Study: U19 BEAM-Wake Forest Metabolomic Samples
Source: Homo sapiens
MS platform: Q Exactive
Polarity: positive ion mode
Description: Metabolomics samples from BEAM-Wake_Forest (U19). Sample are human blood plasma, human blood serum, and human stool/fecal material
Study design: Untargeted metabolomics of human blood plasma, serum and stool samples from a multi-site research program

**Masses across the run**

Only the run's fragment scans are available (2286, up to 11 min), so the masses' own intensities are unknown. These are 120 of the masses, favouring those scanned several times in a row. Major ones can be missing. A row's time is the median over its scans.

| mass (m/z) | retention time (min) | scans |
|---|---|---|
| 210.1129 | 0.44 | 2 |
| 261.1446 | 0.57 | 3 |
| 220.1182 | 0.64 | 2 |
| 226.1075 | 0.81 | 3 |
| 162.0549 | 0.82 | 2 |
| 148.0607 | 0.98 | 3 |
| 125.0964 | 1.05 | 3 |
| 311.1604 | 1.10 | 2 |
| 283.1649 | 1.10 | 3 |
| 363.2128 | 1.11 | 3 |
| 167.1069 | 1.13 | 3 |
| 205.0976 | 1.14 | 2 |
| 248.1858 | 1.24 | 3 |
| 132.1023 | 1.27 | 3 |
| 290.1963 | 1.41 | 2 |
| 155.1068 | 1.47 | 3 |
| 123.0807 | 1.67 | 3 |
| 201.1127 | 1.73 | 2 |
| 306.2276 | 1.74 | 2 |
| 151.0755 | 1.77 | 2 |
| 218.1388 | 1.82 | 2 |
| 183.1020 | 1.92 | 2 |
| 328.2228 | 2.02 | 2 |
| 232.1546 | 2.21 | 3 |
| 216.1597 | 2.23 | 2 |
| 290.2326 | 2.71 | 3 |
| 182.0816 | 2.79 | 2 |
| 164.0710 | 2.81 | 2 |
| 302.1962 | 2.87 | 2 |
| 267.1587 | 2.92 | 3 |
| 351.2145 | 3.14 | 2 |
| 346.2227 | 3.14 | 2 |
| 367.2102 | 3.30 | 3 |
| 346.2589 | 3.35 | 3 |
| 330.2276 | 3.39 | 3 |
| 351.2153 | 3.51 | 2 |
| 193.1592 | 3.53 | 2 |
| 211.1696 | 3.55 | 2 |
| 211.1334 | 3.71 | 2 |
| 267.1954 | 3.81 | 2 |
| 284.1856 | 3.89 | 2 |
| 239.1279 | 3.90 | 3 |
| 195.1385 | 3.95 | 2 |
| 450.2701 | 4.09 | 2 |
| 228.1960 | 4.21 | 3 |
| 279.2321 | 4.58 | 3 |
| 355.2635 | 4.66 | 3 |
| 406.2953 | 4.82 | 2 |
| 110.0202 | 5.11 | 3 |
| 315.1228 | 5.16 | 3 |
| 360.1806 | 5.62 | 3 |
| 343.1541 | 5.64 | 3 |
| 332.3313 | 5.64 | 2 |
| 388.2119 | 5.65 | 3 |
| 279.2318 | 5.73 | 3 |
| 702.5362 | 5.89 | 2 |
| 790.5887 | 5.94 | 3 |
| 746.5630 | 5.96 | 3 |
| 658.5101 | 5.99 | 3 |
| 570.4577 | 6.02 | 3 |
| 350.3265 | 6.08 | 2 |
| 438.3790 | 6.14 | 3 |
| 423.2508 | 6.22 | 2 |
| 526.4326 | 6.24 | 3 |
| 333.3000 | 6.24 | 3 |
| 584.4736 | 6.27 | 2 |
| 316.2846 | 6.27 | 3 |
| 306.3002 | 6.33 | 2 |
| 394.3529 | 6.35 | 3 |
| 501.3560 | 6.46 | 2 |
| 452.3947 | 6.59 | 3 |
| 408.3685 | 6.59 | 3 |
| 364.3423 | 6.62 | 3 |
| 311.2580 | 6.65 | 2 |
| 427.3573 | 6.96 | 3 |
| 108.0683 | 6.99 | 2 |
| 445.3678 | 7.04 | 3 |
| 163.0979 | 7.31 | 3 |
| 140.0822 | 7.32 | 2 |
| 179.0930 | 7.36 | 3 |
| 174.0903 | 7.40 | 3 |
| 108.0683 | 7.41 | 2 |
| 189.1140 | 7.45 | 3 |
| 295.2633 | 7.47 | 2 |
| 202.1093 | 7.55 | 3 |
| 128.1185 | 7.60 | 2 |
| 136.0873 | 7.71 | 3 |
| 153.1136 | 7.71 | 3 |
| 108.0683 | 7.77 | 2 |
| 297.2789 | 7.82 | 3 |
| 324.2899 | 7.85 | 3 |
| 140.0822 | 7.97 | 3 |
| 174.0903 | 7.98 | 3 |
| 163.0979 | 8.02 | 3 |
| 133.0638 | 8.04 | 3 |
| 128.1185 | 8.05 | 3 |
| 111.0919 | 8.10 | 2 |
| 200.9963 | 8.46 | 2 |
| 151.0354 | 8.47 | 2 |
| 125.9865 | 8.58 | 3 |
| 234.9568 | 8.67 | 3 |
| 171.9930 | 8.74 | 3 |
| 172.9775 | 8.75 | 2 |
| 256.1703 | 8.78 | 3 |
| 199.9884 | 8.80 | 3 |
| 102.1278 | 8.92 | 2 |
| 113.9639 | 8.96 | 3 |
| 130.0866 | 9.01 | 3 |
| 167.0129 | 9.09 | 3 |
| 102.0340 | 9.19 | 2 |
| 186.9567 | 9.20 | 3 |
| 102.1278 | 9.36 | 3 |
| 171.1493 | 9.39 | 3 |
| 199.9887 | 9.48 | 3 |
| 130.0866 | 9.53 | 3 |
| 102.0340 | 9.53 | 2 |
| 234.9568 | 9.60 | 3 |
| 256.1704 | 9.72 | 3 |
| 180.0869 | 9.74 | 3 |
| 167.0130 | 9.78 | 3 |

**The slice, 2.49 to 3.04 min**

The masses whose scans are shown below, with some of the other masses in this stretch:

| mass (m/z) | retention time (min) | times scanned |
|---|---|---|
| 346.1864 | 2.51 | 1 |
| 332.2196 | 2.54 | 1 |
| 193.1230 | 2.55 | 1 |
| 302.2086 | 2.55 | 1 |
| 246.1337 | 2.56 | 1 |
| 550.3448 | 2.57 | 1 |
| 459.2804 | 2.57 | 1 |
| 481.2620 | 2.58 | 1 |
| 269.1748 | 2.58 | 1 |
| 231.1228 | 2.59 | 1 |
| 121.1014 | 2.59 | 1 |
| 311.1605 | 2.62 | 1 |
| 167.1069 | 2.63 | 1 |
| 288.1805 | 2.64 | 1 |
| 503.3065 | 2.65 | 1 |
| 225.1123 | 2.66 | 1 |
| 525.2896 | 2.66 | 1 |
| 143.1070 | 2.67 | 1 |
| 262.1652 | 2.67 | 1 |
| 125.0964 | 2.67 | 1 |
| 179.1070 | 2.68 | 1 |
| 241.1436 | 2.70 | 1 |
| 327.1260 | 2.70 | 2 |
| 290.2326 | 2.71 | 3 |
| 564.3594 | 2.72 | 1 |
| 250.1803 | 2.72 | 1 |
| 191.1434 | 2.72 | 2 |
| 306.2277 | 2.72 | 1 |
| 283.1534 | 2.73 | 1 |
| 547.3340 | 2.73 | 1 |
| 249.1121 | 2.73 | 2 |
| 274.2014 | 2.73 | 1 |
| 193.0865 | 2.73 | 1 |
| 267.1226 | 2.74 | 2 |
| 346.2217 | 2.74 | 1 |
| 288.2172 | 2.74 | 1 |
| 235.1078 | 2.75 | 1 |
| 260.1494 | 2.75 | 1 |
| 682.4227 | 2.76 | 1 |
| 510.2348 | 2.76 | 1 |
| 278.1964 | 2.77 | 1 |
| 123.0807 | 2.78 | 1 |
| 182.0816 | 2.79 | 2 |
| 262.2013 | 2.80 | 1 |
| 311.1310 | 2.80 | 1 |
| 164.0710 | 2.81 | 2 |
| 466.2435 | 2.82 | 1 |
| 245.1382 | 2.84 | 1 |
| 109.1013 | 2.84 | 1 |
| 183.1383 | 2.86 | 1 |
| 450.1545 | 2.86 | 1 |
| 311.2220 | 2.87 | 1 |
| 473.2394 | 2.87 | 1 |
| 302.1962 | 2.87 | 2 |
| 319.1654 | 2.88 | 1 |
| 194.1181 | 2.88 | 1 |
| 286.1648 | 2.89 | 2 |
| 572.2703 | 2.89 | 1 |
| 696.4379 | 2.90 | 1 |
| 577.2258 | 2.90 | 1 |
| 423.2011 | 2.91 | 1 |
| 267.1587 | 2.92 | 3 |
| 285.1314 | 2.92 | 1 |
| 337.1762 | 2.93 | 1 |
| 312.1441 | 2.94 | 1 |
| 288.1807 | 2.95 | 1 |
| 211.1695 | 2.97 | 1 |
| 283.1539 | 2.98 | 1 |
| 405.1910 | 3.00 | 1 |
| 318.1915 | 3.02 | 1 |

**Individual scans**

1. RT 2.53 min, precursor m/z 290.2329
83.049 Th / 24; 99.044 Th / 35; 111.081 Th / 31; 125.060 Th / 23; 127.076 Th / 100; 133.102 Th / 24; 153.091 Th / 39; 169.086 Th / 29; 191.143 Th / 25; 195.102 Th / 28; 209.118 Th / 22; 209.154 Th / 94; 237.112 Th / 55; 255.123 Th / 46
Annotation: Best ion formula, uncertain: C15H32NO4+.
Fragment ions:
- 83.049 C5H7O+
- 99.044 C5H7O2+
- 111.081 C7H11O+
- 125.060 C7H9O2+
- 127.076 C7H11O2+
- 133.102 C10H13+
- 153.091 C9H13O2+
- 191.143 C13H19O+
- 209.154 C13H21O2+

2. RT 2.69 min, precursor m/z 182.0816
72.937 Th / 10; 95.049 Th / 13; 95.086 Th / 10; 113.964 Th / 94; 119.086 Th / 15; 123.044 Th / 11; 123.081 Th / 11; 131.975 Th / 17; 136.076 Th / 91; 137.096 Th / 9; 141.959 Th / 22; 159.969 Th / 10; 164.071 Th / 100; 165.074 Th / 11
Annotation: C9H12NO3+; most likely C9H11NO3 as [M+H]+. No structure assigned.
Fragment ions:
- 95.049 C6H7O+ (C3H5NO2 lost)
- 95.086 C7H11+ (C2HNO3 lost)
- 123.044 C7H7O2+ (C2H5NO lost)
- 123.081 C8H11O+ (CHNO2 lost)
- 136.076 C8H10NO+ (CH2O2 lost)
- 164.071 C9H10NO2+ (H2O lost)

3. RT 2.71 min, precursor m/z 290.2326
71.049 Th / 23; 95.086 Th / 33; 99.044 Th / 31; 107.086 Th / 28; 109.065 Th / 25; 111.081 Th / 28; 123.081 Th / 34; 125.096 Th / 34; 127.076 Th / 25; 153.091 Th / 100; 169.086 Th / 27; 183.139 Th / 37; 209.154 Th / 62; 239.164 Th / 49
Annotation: C15H32NO4+; most likely C15H28O4 as [M+NH4]+. No structure assigned.
Fragment ions:
- 71.049 C4H7O+
- 95.086 C7H11+
- 99.044 C5H7O2+
- 107.086 C8H11+
- 109.065 C7H9O+
- 111.081 C7H11O+
- 123.081 C8H11O+
- 125.096 C8H13O+
- 127.076 C7H11O2+
- 153.091 C9H13O2+
- 209.154 C13H21O2+

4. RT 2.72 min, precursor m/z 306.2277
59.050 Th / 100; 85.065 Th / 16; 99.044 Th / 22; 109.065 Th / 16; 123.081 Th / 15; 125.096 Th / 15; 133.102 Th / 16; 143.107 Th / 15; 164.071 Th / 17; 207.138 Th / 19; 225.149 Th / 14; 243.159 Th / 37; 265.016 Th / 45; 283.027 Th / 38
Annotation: C15H32NO5+; most likely C15H28O5 as [M+NH4]+. No structure assigned. A better scan would help confirm this.
Fragment ions:
- 59.050 C3H7O+
- 85.065 C5H9O+
- 99.044 C5H7O2+
- 109.065 C7H9O+
- 123.081 C8H11O+
- 125.096 C8H13O+
- 133.102 C10H13+
- 143.107 C8H15O2+ (C7H17NO3 lost)
- 207.138 C13H19O2+
- 225.149 C13H21O3+
- 243.159 C13H23O4+

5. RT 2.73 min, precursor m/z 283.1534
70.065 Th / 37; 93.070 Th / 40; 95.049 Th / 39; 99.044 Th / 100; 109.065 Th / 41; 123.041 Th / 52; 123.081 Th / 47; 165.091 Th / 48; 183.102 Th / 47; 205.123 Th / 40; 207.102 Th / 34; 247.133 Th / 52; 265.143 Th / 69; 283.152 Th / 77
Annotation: Losses from the precursor: H2O to 265.143, 2 H2O to 247.133. Low-mass fragments fit 165.091 C10H13O2+, 123.081 C8H11O+, 109.065 C7H9O+, 99.044 C5H7O2+, 95.049 C6H7O+, 93.070 C7H9+, 70.065 C4H8N+. Possible markers: 70.065 (proline immonium).

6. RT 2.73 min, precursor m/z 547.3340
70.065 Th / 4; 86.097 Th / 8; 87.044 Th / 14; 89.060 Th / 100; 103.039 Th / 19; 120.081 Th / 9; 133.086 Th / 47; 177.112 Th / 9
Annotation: [M+H]+ of C24H50O13, probably dodecaethylene glycol, OCCOCCOCCOCCOCCOCCOCCOCCOCCOCCOCCOCCO. Class: Organooxygen compounds.
Fragment ions:
- 87.044 C4H7O2+
- 89.060 C4H9O2+ from *CCOCCO
- 103.039 C4H7O3+
- 133.086 C6H13O3+ from *CCOCCOCCO
- 177.112 C8H17O4+ from *CCOCCOCCOCCO
Ranked candidates for C24H50O13 [M+H]+:
- dodecaethylene glycol, OCCOCCOCCOCCOCCOCCOCCOCCOCCOCCOCCOCCO (81%)
- something else (19%)

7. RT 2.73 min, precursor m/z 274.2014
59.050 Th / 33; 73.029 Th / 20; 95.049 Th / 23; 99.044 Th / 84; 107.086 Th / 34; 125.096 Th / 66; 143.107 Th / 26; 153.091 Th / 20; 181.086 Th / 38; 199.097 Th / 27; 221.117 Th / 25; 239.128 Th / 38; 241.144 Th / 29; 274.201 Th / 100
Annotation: C14H28NO4+; most likely C14H24O4 as [M+NH4]+. No structure assigned.
Fragment ions:
- 59.050 C3H7O+
- 73.029 C3H5O2+
- 95.049 C6H7O+
- 99.044 C5H7O2+ (C9H21NO2 lost)
- 107.086 C8H11+
- 125.096 C8H13O+ (C6H15NO3 lost)
- 143.107 C8H15O2+ (C6H13NO2 lost)
- 274.201 C14H28NO4+ (precursor)

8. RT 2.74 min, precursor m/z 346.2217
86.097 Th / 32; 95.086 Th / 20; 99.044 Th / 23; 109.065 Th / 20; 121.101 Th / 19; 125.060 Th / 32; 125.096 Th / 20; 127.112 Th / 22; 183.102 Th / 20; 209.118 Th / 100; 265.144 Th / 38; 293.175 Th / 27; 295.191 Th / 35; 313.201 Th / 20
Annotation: Best ion formula, uncertain: C17H32NO6+.
Fragment ions:
- 95.086 C7H11+
- 99.044 C5H7O2+
- 109.065 C7H9O+
- 125.060 C7H9O2+
- 125.096 C8H13O+
- 127.112 C8H15O+
- 183.102 C10H15O3+ (C7H17NO3 lost)
- 265.144 C15H21O4+
- 293.175 C17H25O4+ (2 H2O + NH3 lost)

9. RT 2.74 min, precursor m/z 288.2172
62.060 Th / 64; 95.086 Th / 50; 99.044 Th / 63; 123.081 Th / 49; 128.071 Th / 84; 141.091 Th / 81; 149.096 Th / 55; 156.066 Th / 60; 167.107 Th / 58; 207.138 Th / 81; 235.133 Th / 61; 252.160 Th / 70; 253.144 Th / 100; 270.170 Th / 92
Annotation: Best ion formula, uncertain: C15H30NO4+.
Fragment ions:
- 95.086 C7H11+ (C8H19NO4 lost)
- 99.044 C5H7O2+ (C10H23NO2 lost)
- 123.081 C8H11O+
- 141.091 C8H13O2+ (C7H17NO2 lost)
- 149.096 C10H13O+
- 156.066 C7H10NO3+
- 207.138 C13H19O2+

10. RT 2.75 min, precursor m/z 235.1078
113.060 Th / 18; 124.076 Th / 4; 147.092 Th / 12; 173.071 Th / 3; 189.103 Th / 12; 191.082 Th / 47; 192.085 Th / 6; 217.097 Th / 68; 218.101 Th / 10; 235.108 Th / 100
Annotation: [M+H]+ of C12H14N2O3; best candidate, uncertain: 4-(2-hydroxyethyl)-6,7-dimethyl-1H-quinoxaline-2,3-dione, Cc1cc2[nH]c(=O)c(=O)n(CCO)c2cc1C.
Fragment ions:
- 113.060 C6H9O2+ (C6H6N2O lost)
- 124.076 C7H10NO+ (C5H5NO2 lost)
- 147.092 C9H11N2+ (C3H4O3 lost)
- 173.071 C10H9N2O+ (C2H6O2 lost)
- 189.103 C11H13N2O+ (CH2O2 lost)
- 191.082 C10H11N2O2+ (C2H4O lost)
- 217.097 C12H13N2O2+ (H2O lost)
- 235.108 C12H15N2O3+ (precursor)
Ranked candidates for C12H14N2O3 [M+H]+:
- 4-(2-hydroxyethyl)-6,7-dimethyl-1H-quinoxaline-2,3-dione, Cc1cc2[nH]c(=O)c(=O)n(CCO)c2cc1C (54%)
- something else (46%)

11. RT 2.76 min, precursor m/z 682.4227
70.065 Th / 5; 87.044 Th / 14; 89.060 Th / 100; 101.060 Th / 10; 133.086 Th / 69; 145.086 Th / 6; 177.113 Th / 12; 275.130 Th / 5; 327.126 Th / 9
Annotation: C29H64NO16+; most likely C29H60O16 as [M+NH4]+. No structure assigned.
Fragment ions:
- 87.044 C4H7O2+
- 89.060 C4H9O2+
- 101.060 C5H9O2+
- 133.086 C6H13O3+
- 145.086 C7H13O3+
- 177.113 C8H17O4+
Ranked candidates for C29H60O16 [M+NH4]+:
- OCCOCCOCCOCCOCCOCCOCCOCC(O)COCCOCCOCCOCCOCCOCCO (in silico) (9%)
- COC(O)COCCOCCOCCOCCOCCOCCOCCOCCOCCOCCOCCOCCOCCO (5%)
- OCCOCCOCCOCCOCCOCCOCC(O)CC(O)COCCOCCOCCOCCOCCOCCO (in silico) (3%)
- something else (83%)

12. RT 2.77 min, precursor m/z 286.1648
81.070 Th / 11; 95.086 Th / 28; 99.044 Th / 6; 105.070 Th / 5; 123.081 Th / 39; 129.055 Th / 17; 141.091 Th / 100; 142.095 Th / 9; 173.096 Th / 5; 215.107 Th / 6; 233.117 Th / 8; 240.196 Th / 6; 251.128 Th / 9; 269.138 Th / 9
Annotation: Ion formula C14H24NO5+; adduct and structure open.
Fragment ions:
- 81.070 C6H9+
- 95.086 C7H11+ (C7H13NO5 lost)
- 99.044 C5H7O2+ (C9H17NO3 lost)
- 105.070 C8H9+ (C6H15NO5 lost)
- 123.081 C8H11O+ (C6H13NO4 lost)
- 129.055 C6H9O3+ (C8H15NO2 lost)
- 141.091 C8H13O2+ (C6H11NO3 lost)
- 173.096 C12H13O+
- 215.107 C14H15O2+
- 233.117 C14H17O3+ (2 H2O + NH3 lost)
- 251.128 C14H19O4+ (H2O + NH3 lost)
- 269.138 C14H21O5+ (NH3 lost)

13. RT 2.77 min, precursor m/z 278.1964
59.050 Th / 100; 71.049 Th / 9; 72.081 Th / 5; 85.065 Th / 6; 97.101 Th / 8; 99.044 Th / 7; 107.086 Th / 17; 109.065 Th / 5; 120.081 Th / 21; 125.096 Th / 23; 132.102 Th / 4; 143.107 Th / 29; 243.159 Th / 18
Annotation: Ion formula C13H28NO5+; adduct and structure open.
Fragment ions:
- 59.050 C3H7O+
- 71.049 C4H7O+
- 85.065 C5H9O+ (C8H19NO4 lost)
- 97.101 C7H13+ (C6H15NO5 lost)
- 99.044 C5H7O2+
- 107.086 C8H11+
- 109.065 C7H9O+
- 125.096 C8H13O+
- 143.107 C8H15O2+ (C5H13NO3 lost)
- 243.159 C13H23O4+ (H2O + NH3 lost)

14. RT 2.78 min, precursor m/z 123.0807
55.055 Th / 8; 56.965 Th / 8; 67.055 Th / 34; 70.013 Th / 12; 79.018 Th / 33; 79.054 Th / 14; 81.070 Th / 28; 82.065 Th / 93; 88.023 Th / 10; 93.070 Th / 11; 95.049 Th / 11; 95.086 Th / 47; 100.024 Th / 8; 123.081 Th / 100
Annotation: C8H11O+; most likely C8H10O as [M+H]+. No structure assigned.
Fragment ions:
- 55.055 C4H7+ (C4H4O lost)
- 67.055 C5H7+ (C3H4O lost)
- 79.018 C5H3O+ (C3H8 lost)
- 79.054 C6H7+ (C2H4O lost)
- 81.070 C6H9+ (C2H2O lost)
- 93.070 C7H9+ (CH2O lost)
- 95.049 C6H7O+ (C2H4 lost)
- 95.086 C7H11+ (CO lost)
- 123.081 C8H11O+ (precursor)

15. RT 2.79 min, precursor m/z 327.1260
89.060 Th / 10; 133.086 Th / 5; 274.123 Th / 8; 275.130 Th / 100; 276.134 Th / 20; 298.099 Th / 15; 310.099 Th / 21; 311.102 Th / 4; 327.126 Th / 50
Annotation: C19H20ClN2O+; most likely C19H19ClN2O as [M+H]+. No structure assigned.

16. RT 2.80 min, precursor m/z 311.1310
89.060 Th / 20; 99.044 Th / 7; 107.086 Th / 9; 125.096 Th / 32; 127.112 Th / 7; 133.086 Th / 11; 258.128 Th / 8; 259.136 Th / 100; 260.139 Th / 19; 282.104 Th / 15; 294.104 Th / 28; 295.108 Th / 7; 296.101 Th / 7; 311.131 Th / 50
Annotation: [M+H]+ of C19H19ClN2: Desloratadine, Clc1ccc2c(c1)CCc1cccnc1C2=C1CCNCC1, or an isomer much like it.
Fragment ions:
- 107.086 C8H11+
- 259.136 C19H17N+•
- 282.104 C18H17ClN+ (CH3N lost)
- 294.104 C19H17ClN+ (NH3 lost)
- 311.131 C19H20ClN2+ (precursor)
Ranked candidates for C19H19ClN2 [M+H]+:
- Desloratadine, Clc1ccc2c(c1)CCc1cccnc1C2=C1CCNCC1 (45%)
- Clc1ccc2c(n1)C(=C1CCNCC1)c1ccccc1CC2 (10%)
- Clc1ccc2c(c1)CC(=C1CCNCC1)c1ncccc1C2 (6%)
- Clc1ccnc2c1CCc1ccccc1C2=C1CCNCC1 (4%)
- Clc1ccc2c(c1)CCc1ccncc1C2=C1CCNCC1 (4%)
- something else (31%)

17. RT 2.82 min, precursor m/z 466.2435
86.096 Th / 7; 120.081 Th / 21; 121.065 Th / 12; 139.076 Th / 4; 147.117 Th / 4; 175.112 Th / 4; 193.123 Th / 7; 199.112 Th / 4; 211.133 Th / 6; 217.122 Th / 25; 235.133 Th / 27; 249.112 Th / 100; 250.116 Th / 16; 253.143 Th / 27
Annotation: Best ion formula, uncertain: C24H36NO8+.
Fragment ions:
- 121.065 C8H9O+
- 139.076 C8H11O2+
- 147.117 C11H15+
- 175.112 C12H15O+
- 193.123 C12H17O2+
- 199.112 C14H15O+
- 211.133 C12H19O3+
- 217.122 C14H17O2+
- 235.133 C14H19O3+
- 249.112 C14H17O4+
- 253.143 C14H21O4+

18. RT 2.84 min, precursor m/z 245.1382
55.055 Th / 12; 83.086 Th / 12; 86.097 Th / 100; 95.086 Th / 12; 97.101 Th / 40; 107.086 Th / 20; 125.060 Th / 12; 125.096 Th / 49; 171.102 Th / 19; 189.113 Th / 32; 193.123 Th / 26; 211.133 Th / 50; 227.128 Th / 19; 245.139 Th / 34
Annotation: Losses from the precursor: H2O to 227.128, C6H10O5 to 83.086. Low-mass fragments fit 171.102 C9H15O3+, 125.096 C8H13O+, 125.060 C7H9O2+, 107.086 C8H11+, 97.101 C7H13+, 95.086 C7H11+, 86.097 C5H12N+, 83.086 C6H11+, 55.055 C4H7+. Possible markers: 86.097 (leucine or isoleucine immonium).

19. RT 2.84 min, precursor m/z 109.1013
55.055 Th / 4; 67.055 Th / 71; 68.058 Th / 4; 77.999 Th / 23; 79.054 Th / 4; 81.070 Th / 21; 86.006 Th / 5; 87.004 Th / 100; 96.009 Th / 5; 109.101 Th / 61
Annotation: Ion formula C8H13+; adduct and structure open. A better scan would help confirm this.

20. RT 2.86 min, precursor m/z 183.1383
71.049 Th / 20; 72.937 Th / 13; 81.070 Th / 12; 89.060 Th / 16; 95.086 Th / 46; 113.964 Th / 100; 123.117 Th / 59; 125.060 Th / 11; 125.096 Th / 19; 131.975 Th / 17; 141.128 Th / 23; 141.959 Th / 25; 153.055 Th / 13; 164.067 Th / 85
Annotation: C11H19O2+; most likely C11H18O2 as [M+H]+. No structure assigned. Some main peaks are unassigned, so the spectrum may be mixed.

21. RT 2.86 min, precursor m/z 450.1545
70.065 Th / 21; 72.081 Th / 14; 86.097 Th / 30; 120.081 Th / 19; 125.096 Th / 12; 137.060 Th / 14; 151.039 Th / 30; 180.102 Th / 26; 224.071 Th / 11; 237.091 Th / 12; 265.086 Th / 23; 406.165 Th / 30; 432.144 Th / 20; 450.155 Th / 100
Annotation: C25H24NO7+; most likely C25H23NO7 as [M+H]+. No structure assigned.
Fragment ions:
- 70.065 C4H8N+
- 72.081 C4H10N+
- 86.097 C5H12N+
- 120.081 C8H10N+
- 125.096 C8H13O+
- 137.060 C8H9O2+
- 151.039 C8H7O3+
- 180.102 C10H14NO2+
- 224.071 C14H10NO2+
- 237.091 C16H13O2+
- 265.086 C17H13O3+ (C8H11NO4 lost)
- 406.165 C24H24NO5+ (CO2 lost)
- 432.144 C25H22NO6+ (H2O lost)
- 450.155 C25H24NO7+ (precursor)

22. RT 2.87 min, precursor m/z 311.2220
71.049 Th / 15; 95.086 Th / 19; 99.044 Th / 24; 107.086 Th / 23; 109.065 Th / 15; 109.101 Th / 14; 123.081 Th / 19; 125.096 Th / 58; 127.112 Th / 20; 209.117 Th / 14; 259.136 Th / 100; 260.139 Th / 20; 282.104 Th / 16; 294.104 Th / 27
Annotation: C18H31O4+; most likely C18H30O4 as [M+H]+. No structure assigned.
Fragment ions:
- 71.049 C4H7O+
- 95.086 C7H11+
- 99.044 C5H7O2+
- 107.086 C8H11+
- 109.065 C7H9O+
- 109.101 C8H13+
- 123.081 C8H11O+ (C10H20O3 lost)
- 125.096 C8H13O+ (C10H18O3 lost)
- 127.112 C8H15O+ (C10H16O3 lost)
- 209.117 C12H17O3+ (C6H14O lost)

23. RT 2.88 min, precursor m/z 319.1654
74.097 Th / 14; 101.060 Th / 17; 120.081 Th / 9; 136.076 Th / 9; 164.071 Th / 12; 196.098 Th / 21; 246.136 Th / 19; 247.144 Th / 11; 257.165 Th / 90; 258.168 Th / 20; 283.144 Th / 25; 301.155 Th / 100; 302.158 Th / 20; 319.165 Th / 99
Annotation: C17H23N2O4+; most likely C17H22N2O4 as [M+H]+. No structure assigned.
Fragment ions:
- 74.097 C4H12N+
- 101.060 C5H9O2+
- 120.081 C8H10N+ (C9H13NO4 lost)
- 136.076 C8H10NO+ (C9H13NO3 lost)
- 164.071 C9H10NO2+ (C8H13NO2 lost)
- 196.098 C10H14NO3+ (C7H9NO lost)
- 246.136 C14H18N2O2+•
- 247.144 C14H19N2O2+ (C3H4O2 lost)
- 257.165 C16H21N2O+ (CH2O3 lost)
- 283.144 C17H19N2O2+ (2 H2O lost)
- 301.155 C17H21N2O3+ (H2O lost)
- 319.165 C17H23N2O4+ (precursor)

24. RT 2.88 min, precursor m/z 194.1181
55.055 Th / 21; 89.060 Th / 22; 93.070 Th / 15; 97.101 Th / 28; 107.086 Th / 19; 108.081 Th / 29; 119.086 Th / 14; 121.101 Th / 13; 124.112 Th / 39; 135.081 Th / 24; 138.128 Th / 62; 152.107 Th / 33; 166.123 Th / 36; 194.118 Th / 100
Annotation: Best ion formula, uncertain: C11H16NO2+.
Fragment ions:
- 55.055 C4H7+ (C7H9NO2 lost)
- 93.070 C7H9+ (C4H7NO2 lost)
- 97.101 C7H13+ (C4H3NO2 lost)
- 107.086 C8H11+ (C3H5NO2 lost)
- 108.081 C7H10N+ (C4H6O2 lost)
- 119.086 C9H11+ (C2H5NO2 lost)
- 124.112 C8H14N+ (C3H2O2 lost)
- 135.081 C9H11O+ (C2H5NO lost)
- 138.128 C9H16N+ (C2O2 lost)
- 152.107 C9H14NO+ (C2H2O lost)
- 166.123 C10H16NO+ (CO lost)
- 194.118 C11H16NO2+ (precursor)

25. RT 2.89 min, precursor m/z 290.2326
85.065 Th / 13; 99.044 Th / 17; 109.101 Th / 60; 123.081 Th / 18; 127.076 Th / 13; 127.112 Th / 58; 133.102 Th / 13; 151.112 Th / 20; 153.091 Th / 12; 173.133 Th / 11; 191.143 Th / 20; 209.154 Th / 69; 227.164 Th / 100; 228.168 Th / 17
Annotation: C15H32NO4+; most likely C15H28O4 as [M+NH4]+. No structure assigned.
Fragment ions:
- 85.065 C5H9O+
- 99.044 C5H7O2+
- 109.101 C8H13+
- 123.081 C8H11O+
- 127.076 C7H11O2+
- 127.112 C8H15O+ (C7H17NO3 lost)
- 133.102 C10H13+
- 151.112 C10H15O+
- 153.091 C9H13O2+
- 173.133 C13H17+
- 191.143 C13H19O+
- 209.154 C13H21O2+
- 227.164 C13H23O3+

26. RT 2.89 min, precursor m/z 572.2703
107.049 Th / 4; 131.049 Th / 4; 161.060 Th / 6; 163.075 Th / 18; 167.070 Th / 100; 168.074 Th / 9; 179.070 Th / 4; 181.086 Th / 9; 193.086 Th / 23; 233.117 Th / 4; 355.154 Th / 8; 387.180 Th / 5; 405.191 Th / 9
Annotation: Tentatively Ssioriside, COc1cc(CC(CO)C(COC2OCC(O)C(O)C2O)Cc2cc(OC)c(O)c(OC)c2)cc(OC)c1O or a related isomer (C27H38O12, [M+NH4]+). Class: Lignan glycosides.
Fragment ions:
- 107.049 C7H7O+
- 131.049 C9H7O+
- 161.060 C10H9O2+
- 163.075 C10H11O2+
- 167.070 C9H11O3+
- 179.070 C10H11O3+
- 181.086 C10H13O3+
- 193.086 C11H13O3+
- 233.117 C14H17O3+
- 405.191 C22H29O7+ (C5H13NO5 lost)

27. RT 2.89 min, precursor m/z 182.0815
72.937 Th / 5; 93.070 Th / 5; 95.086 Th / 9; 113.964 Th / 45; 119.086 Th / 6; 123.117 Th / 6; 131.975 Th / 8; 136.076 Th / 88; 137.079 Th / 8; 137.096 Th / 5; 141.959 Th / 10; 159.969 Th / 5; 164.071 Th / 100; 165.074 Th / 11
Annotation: C9H12NO3+; most likely C9H11NO3 as [M+H]+. No structure assigned.
Fragment ions:
- 93.070 C7H9+ (C2H3NO3 lost)
- 95.086 C7H11+ (C2HNO3 lost)
- 136.076 C8H10NO+ (CH2O2 lost)
- 164.071 C9H10NO2+ (H2O lost)

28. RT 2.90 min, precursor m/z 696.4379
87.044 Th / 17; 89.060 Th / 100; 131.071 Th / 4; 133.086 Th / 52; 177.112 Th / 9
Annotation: [M+NH4]+ of C30H62O16, probably HO-PEG15-OH, OCCOCCOCCOCCOCCOCCOCCOCCOCCOCCOCCOCCOCCOCCOCCO.
Fragment ions:
- 87.044 C4H7O2+
- 89.060 C4H9O2+ from *CCOCCO
- 131.071 C6H11O3+
- 133.086 C6H13O3+ from *CCOCCOCCO
- 177.112 C8H17O4+ from *CCOCCOCCOCCO
Ranked candidates for C30H62O16 [M+NH4]+:
- HO-PEG15-OH, OCCOCCOCCOCCOCCOCCOCCOCCOCCOCCOCCOCCOCCOCCOCCO (89%)
- something else (11%)

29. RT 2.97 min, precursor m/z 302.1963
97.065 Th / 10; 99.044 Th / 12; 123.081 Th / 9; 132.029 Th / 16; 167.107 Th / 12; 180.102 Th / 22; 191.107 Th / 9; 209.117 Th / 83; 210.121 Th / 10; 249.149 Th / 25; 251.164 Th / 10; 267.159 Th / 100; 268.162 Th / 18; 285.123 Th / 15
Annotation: C15H28NO5+; most likely C15H24O5 as [M+NH4]+. No structure assigned.
Fragment ions:
- 97.065 C6H9O+
- 99.044 C5H7O2+
- 123.081 C8H11O+ (C7H17NO4 lost)
- 167.107 C10H15O2+ (C5H13NO3 lost)
- 191.107 C12H15O2+
- 209.117 C12H17O3+
- 249.149 C15H21O3+ (2 H2O + NH3 lost)
- 267.159 C15H23O4+ (H2O + NH3 lost)

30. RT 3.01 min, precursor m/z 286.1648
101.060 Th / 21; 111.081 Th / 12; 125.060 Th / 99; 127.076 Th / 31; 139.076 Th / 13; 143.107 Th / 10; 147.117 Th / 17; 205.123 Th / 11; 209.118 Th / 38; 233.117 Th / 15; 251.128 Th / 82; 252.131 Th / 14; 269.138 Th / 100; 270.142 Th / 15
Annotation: C14H24NO5+; most likely C14H20O5 as [M+NH4]+. No structure assigned.
Fragment ions:
- 101.060 C5H9O2+ (C9H15NO3 lost)
- 111.081 C7H11O+ (C7H13NO4 lost)
- 125.060 C7H9O2+ (C7H15NO3 lost)
- 127.076 C7H11O2+ (C7H13NO3 lost)
- 139.076 C8H11O2+ (C6H13NO3 lost)
- 143.107 C8H15O2+ (C6H9NO3 lost)
- 147.117 C11H15+ (C3H9NO5 lost)
- 205.123 C13H17O2+
- 209.118 C12H17O3+ (C2H7NO2 lost)
- 233.117 C14H17O3+ (2 H2O + NH3 lost)
- 251.128 C14H19O4+ (H2O + NH3 lost)
- 269.138 C14H21O5+ (NH3 lost)

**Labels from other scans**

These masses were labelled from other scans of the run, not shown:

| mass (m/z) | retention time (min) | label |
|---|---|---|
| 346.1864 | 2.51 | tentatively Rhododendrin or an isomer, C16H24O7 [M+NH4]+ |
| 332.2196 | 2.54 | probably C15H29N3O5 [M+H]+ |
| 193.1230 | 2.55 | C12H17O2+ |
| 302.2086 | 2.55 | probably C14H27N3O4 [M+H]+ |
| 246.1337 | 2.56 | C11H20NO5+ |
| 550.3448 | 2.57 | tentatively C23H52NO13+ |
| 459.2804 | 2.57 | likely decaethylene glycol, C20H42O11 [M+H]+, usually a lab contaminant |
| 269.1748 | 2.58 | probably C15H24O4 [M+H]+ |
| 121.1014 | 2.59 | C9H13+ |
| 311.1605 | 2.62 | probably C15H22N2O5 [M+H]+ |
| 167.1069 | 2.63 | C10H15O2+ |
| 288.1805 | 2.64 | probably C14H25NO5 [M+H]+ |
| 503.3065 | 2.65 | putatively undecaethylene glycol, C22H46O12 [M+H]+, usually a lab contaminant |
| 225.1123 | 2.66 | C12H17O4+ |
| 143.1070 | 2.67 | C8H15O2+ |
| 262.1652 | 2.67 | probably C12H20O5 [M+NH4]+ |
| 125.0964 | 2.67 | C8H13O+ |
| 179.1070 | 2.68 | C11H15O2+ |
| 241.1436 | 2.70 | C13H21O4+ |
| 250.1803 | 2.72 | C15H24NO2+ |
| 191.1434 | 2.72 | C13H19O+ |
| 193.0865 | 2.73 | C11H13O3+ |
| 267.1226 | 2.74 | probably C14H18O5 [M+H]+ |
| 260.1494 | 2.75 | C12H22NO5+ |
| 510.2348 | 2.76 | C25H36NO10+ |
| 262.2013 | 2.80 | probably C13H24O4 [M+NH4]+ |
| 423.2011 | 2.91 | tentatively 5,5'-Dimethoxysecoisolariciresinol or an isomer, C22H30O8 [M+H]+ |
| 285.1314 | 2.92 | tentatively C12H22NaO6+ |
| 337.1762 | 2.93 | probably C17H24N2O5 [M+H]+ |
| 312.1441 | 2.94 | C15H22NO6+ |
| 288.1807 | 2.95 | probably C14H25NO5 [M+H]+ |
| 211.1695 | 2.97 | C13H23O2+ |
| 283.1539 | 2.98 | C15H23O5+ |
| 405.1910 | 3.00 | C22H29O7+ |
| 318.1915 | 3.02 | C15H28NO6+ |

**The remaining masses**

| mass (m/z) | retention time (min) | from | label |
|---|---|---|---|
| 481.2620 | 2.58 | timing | probably [M+Na]+ of the molecule that gives 459.2804 (likely decaethylene glycol), usually a lab contaminant |
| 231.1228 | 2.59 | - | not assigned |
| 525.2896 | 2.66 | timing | probably [M+Na]+ of the molecule that gives 503.3065 (putatively undecaethylene glycol), usually a lab contaminant |
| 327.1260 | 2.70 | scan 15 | probably C19H19ClN2O [M+H]+ |
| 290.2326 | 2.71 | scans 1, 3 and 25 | probably C15H28O4 [M+NH4]+ |
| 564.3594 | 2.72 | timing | probably [M+NH4]+ of the molecule that gives 547.3340 (likely dodecaethylene glycol), usually a lab contaminant |
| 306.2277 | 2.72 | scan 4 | probably C15H28O5 [M+NH4]+ |
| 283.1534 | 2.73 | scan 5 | not assigned |
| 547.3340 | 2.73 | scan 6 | likely dodecaethylene glycol, C24H50O13 [M+H]+, usually a lab contaminant |
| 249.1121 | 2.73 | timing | probably [M+H-H2O]+ of the molecule that gives 267.1226 (C14H18O5) |
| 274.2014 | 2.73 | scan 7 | probably C14H24O4 [M+NH4]+ |
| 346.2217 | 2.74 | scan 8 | tentatively C17H32NO6+ |
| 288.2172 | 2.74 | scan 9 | tentatively C15H30NO4+ |
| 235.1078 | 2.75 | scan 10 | tentatively 4-(2-hydroxyethyl)-6,7-dimethyl-1H-quinoxaline-2,3-dione, C12H14N2O3 [M+H]+ |
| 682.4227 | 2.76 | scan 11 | probably C29H60O16 [M+NH4]+ |
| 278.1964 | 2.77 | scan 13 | C13H28NO5+ |
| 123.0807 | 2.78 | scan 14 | probably C8H10O [M+H]+ |
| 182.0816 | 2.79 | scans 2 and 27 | probably C9H11NO3 [M+H]+ |
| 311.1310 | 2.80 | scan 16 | Desloratadine or an isomer, C19H19ClN2 [M+H]+ |
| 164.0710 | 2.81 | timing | probably [M+H-H2O]+ of the molecule that gives 182.0816 (C9H11NO3) |
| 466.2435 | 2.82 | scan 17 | tentatively C24H36NO8+ |
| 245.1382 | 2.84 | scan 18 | not assigned |
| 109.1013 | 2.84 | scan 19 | probably C8H13+ |
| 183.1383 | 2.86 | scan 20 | probably C11H18O2 [M+H]+ (the spectrum may be mixed) |
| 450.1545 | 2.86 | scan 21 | probably C25H23NO7 [M+H]+ |
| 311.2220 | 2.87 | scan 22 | probably C18H30O4 [M+H]+ |
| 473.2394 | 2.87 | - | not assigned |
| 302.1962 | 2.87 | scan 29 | probably C15H24O5 [M+NH4]+ |
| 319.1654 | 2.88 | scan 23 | probably C17H22N2O4 [M+H]+ |
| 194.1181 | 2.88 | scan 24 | tentatively C11H16NO2+ |
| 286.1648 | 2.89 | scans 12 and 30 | probably C14H20O5 [M+NH4]+ |
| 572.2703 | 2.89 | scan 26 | tentatively Ssioriside or an isomer, C27H38O12 [M+NH4]+ |
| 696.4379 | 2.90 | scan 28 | likely HO-PEG15-OH, C30H62O16 [M+NH4]+, usually a lab contaminant |
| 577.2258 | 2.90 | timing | probably [M+Na]+ of the molecule that gives 572.2703 (tentatively Ssioriside or an isomer) |
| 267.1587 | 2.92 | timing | probably [M+H-H2O]+ of the molecule that gives 302.1962 (C15H24O5) |

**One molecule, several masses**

- At 2.57 min, 2 masses probably come from one molecule, likely decaethylene glycol (C20H42O11), usually a lab contaminant: 459.2804 [M+H]+ and 481.2620 [M+Na]+.
- At 2.65 min, 2 masses probably come from one molecule, putatively undecaethylene glycol (C22H46O12), usually a lab contaminant: 503.3065 [M+H]+ and 525.2896 [M+Na]+.
- At 2.73 min, 2 masses probably come from one molecule, likely dodecaethylene glycol (C24H50O13), usually a lab contaminant: 547.3340 [M+H]+ and 564.3594 [M+NH4]+.
- At 2.74 min, 2 masses probably come from one molecule, C14H18O5: 267.1226 [M+H]+ and 249.1121 [M+H-H2O]+.
- At 2.79 min, 2 masses probably come from one molecule, C9H11NO3: 182.0816 [M+H]+ and 164.0710 [M+H-H2O]+.
- At 2.87 min, 2 masses probably come from one molecule, C15H24O5: 302.1962 [M+NH4]+ and 267.1587 [M+H-H2O]+.
- At 2.89 min, 2 masses probably come from one molecule, tentatively Ssioriside or an isomer (C27H38O12): 572.2703 [M+NH4]+ and 577.2258 [M+Na]+.